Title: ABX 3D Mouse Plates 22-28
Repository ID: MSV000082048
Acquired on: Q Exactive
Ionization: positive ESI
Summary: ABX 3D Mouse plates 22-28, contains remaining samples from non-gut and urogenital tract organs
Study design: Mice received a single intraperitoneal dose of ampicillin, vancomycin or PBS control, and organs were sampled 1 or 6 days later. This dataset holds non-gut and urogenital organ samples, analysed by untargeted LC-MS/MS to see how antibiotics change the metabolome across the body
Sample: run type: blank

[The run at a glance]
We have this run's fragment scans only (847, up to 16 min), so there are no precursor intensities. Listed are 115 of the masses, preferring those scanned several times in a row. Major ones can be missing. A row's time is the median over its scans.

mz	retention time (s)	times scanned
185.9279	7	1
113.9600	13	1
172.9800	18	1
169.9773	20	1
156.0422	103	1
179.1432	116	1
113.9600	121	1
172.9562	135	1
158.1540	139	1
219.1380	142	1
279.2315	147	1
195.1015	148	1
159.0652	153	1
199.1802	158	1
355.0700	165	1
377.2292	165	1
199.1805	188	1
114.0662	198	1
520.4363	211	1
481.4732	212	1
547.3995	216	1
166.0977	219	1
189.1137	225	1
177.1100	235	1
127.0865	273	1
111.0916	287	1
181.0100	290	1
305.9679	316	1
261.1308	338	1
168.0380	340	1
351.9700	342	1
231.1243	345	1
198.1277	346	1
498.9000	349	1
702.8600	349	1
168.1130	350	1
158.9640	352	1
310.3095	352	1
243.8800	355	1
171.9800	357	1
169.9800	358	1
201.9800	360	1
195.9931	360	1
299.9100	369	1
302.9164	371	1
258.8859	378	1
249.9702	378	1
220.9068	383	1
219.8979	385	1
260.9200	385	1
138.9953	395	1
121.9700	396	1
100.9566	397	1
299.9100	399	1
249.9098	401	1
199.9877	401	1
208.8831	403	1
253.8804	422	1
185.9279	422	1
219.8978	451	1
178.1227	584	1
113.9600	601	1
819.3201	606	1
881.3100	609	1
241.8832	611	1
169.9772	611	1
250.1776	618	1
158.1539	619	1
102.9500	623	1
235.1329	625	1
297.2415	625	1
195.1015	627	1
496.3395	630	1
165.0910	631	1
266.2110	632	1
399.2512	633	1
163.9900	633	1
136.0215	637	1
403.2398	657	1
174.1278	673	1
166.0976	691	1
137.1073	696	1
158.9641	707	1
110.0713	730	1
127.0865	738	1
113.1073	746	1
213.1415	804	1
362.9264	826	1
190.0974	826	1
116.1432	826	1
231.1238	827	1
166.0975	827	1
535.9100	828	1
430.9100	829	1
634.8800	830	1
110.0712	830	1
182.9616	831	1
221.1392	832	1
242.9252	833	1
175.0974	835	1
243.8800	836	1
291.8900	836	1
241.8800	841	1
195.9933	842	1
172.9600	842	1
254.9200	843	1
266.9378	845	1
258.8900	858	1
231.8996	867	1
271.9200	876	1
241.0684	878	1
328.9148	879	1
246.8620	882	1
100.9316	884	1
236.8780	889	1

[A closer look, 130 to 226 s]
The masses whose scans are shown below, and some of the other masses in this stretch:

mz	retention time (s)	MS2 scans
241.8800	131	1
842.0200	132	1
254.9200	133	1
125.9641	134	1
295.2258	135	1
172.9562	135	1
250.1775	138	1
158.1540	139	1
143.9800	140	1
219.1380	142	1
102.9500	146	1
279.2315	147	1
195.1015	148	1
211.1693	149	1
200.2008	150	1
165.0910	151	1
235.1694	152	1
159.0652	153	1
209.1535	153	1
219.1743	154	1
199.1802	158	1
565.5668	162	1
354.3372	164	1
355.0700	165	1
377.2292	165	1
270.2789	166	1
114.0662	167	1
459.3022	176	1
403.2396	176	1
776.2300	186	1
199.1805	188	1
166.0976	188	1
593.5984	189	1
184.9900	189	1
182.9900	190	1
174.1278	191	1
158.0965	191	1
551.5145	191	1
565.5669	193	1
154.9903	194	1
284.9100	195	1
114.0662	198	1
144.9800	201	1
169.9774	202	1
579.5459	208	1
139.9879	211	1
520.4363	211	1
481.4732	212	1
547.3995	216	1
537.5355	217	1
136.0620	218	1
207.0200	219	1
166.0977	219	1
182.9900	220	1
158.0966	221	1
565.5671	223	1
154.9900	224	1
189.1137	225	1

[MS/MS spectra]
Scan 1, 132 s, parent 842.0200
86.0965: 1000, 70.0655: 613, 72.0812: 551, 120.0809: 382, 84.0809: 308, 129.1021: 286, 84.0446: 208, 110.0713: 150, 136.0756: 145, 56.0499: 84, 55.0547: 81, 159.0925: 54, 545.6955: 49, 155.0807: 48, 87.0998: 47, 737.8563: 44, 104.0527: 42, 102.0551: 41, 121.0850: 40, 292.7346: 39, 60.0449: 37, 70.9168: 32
Not annotated.

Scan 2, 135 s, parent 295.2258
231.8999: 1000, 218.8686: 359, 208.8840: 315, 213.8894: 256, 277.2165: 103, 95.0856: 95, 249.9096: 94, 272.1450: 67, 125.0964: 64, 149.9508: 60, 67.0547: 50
Reads as inorganic or metal-containing ion.

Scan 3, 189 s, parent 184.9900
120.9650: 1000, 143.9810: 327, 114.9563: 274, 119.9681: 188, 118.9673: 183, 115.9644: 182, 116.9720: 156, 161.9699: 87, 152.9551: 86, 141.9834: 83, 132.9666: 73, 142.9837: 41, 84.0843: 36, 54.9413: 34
Reads as inorganic or metal-containing ion.

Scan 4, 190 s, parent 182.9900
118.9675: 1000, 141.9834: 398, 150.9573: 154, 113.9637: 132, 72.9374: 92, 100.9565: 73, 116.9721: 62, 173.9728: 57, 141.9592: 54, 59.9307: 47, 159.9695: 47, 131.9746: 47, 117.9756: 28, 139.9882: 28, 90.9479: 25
Reads as inorganic or metal-containing ion.

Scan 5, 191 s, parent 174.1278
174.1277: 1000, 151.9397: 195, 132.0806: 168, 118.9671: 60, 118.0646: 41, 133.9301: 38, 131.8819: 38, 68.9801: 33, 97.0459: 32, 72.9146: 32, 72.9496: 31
The ion is C12H16N+.

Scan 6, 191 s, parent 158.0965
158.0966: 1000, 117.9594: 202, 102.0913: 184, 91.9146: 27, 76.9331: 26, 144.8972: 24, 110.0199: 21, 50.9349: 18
Reads as inorganic or metal-containing ion. A better scan would help confirm this.

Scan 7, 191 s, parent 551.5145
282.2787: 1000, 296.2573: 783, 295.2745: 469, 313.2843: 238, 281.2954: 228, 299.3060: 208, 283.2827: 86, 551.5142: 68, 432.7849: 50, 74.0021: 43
Ion formula probably C34H67N2O3+.
Peak assignments:
  551.5142 C34H67N2O3+ precursor
  313.2843 C18H37N2O2+
  299.3060 C18H39N2O+
  296.2573 C18H34NO2+
  295.2745 C18H35N2O+
  282.2787 C18H36NO+
  281.2954 C18H37N2+

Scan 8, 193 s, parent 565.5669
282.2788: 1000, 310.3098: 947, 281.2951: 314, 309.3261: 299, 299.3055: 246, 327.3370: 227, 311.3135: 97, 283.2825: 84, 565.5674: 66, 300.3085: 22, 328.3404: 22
Tentatively N-[2-(hexadecanoylamino)ethyl]octadecanamide, CCCCCCCCCCCCCCCCCC(=O)NCCNC(=O)CCCCCCCCCCCCCCC or a related isomer (C36H72N2O2, [M+H]+). Likely class: Fatty Acyls.
Ranked candidates for C36H72N2O2 [M+H]+:
  N-[2-(hexadecanoylamino)ethyl]octadecanamide, CCCCCCCCCCCCCCCCCC(=O)NCCNC(=O)CCCCCCCCCCCCCCC 0.43
  something else 0.57
Peak assignments:
  565.5674 C36H73N2O2+ precursor
  327.3370 C20H43N2O+
  310.3098 C20H40NO+
  309.3261 C20H41N2+
  299.3055 C18H39N2O+
  282.2788 C18H36NO+
  281.2951 C18H37N2+

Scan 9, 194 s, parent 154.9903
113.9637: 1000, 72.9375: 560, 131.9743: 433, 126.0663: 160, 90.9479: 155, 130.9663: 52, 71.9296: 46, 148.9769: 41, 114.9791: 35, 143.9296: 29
Reads as inorganic or metal-containing ion.

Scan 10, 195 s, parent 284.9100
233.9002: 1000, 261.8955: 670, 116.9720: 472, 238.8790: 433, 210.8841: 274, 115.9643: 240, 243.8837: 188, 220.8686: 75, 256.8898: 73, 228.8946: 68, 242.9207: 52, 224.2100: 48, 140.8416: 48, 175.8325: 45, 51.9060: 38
Reads as inorganic or metal-containing ion.

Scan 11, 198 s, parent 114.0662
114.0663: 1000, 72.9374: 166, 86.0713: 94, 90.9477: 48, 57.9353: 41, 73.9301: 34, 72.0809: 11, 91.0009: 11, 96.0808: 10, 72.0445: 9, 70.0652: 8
The ion is C4H8N3O+.

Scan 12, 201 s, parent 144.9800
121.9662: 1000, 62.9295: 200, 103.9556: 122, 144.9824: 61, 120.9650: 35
Reads as inorganic or metal-containing ion.

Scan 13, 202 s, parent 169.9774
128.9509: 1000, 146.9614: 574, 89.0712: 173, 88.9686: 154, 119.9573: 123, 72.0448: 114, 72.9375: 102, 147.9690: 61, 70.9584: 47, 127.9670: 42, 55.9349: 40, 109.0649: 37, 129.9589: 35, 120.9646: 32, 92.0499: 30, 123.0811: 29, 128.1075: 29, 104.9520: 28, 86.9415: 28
Reads as inorganic or metal-containing ion.

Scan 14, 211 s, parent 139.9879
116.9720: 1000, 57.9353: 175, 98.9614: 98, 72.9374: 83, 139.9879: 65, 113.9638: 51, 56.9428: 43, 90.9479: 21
Reads as inorganic or metal-containing ion.

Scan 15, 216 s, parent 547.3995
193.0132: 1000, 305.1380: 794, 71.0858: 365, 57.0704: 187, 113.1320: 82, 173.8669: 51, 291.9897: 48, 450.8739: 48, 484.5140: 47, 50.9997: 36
Ion C33H55O6+, likely [M+H]+ of C33H54O6; structure open. Likely class: Benzene and substituted derivatives.
Peak assignments:
  305.1380 C17H21O5+
  193.0132 C9H5O5+
  113.1320 C8H17+
  71.0858 C5H11+
  57.0704 C4H9+

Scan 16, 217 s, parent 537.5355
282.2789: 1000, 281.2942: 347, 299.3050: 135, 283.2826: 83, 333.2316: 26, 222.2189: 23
Tentatively N-[2-(hexadecanoylamino)ethyl]hexadecanamide, CCCCCCCCCCCCCCCC(=O)NCCNC(=O)CCCCCCCCCCCCCCC or a related isomer (C34H68N2O2, [M+H]+). Likely class: Fatty Acyls.
Ranked candidates for C34H68N2O2 [M+H]+:
  N-[2-(hexadecanoylamino)ethyl]hexadecanamide, CCCCCCCCCCCCCCCC(=O)NCCNC(=O)CCCCCCCCCCCCCCC 0.40
  something else 0.60
Peak assignments:
  299.3050 C18H39N2O+
  282.2789 C18H36NO+
  281.2942 C18H37N2+

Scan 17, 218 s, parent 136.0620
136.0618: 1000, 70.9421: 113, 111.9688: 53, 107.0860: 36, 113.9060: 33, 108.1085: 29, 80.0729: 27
Ion formula probably C5H6N5+.

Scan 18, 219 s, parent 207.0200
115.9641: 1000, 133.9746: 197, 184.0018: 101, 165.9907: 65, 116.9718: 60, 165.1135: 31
Reads as inorganic or metal-containing ion. A better scan would help confirm this.

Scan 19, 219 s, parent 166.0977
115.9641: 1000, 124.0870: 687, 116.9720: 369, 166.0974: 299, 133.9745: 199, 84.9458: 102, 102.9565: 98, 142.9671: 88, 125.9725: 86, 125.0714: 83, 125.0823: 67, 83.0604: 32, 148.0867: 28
Ion formula probably C8H12N3O+. This spectrum alone may not be enough to confirm it. Much of the strong signal is not assigned to this ion.

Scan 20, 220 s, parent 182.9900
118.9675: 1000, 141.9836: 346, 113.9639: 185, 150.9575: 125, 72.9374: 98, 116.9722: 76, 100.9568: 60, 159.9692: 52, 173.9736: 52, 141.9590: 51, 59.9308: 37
Reads as inorganic or metal-containing ion.

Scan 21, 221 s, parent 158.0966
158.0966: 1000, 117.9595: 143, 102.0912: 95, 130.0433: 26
Reads as inorganic or metal-containing ion. A better scan would help confirm this.

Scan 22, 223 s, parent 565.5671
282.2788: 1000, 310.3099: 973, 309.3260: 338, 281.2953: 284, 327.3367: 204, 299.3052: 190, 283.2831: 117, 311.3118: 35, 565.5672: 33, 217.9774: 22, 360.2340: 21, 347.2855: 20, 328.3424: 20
Tentatively N-[2-(hexadecanoylamino)ethyl]octadecanamide, CCCCCCCCCCCCCCCCCC(=O)NCCNC(=O)CCCCCCCCCCCCCCC or a related isomer (C36H72N2O2, [M+H]+). Likely class: Fatty Acyls.
Ranked candidates for C36H72N2O2 [M+H]+:
  N-[2-(hexadecanoylamino)ethyl]octadecanamide, CCCCCCCCCCCCCCCCCC(=O)NCCNC(=O)CCCCCCCCCCCCCCC 0.43
  something else 0.57
Peak assignments:
  565.5672 C36H73N2O2+ precursor
  327.3367 C20H43N2O+
  310.3099 C20H40NO+
  309.3260 C20H41N2+
  299.3052 C18H39N2O+
  282.2788 C18H36NO+
  281.2953 C18H37N2+

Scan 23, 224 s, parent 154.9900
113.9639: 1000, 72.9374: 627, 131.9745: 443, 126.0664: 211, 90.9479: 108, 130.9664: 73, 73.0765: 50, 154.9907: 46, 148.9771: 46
Reads as inorganic or metal-containing ion.

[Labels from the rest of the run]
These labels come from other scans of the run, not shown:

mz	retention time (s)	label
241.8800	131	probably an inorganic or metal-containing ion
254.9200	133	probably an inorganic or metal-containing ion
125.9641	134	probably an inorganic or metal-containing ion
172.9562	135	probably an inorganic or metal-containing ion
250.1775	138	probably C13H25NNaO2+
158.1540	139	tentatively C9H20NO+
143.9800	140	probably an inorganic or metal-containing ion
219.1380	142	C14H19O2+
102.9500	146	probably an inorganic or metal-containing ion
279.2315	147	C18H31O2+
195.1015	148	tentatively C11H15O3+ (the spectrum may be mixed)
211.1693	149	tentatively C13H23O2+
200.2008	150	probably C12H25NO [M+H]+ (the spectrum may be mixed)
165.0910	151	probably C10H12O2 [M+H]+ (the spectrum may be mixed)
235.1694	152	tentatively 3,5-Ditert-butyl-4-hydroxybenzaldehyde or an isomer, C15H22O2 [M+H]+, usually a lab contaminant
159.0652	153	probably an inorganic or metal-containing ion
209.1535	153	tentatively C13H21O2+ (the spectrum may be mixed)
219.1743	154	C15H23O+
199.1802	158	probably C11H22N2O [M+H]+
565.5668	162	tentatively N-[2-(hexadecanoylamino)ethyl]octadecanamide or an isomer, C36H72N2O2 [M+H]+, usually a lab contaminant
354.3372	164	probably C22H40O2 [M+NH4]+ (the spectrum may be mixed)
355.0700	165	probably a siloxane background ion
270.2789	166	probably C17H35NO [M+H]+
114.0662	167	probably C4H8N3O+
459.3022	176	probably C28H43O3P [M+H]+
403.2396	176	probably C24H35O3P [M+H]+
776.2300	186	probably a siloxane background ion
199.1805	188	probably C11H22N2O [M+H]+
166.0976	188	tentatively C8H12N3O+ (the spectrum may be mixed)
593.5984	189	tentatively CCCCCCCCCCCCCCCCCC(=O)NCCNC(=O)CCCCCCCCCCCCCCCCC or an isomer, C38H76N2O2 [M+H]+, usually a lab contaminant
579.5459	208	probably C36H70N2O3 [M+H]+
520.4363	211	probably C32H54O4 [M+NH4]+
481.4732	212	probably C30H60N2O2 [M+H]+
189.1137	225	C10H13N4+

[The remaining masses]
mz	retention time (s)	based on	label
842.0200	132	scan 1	unknown
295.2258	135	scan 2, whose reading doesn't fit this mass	unknown
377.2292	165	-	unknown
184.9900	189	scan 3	probably an inorganic or metal-containing ion
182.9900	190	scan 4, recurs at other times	probably an inorganic or metal-containing ion (perhaps background, or a peak's tail)
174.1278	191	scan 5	probably C12H16N+
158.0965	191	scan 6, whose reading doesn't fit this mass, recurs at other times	unknown (perhaps background, or a peak's tail)
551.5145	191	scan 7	tentatively C34H67N2O3+
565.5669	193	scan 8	tentatively N-[2-(hexadecanoylamino)ethyl]octadecanamide or an isomer, C36H72N2O2 [M+H]+, usually a lab contaminant
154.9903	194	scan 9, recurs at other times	probably an inorganic or metal-containing ion (perhaps background, or a peak's tail)
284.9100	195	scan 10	probably an inorganic or metal-containing ion
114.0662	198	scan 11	probably C4H8N3O+
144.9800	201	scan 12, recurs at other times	probably an inorganic or metal-containing ion (perhaps background, or a peak's tail)
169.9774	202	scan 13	probably an inorganic or metal-containing ion
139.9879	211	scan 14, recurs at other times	probably an inorganic or metal-containing ion (perhaps background, or a peak's tail)
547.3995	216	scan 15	probably C33H54O6 [M+H]+
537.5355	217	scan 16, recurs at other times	tentatively N-[2-(hexadecanoylamino)ethyl]hexadecanamide or an isomer, C34H68N2O2 [M+H]+, usually a lab contaminant (perhaps background, or a peak's tail)
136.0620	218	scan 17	tentatively C5H6N5+
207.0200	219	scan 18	probably an inorganic or metal-containing ion
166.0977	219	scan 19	tentatively C8H12N3O+ (the spectrum may be mixed)
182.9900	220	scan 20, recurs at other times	probably an inorganic or metal-containing ion (perhaps background, or a peak's tail)
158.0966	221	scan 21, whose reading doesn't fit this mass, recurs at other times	unknown (perhaps background, or a peak's tail)
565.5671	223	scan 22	tentatively N-[2-(hexadecanoylamino)ethyl]octadecanamide or an isomer, C36H72N2O2 [M+H]+, usually a lab contaminant
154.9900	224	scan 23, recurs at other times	probably an inorganic or metal-containing ion (perhaps background, or a peak's tail)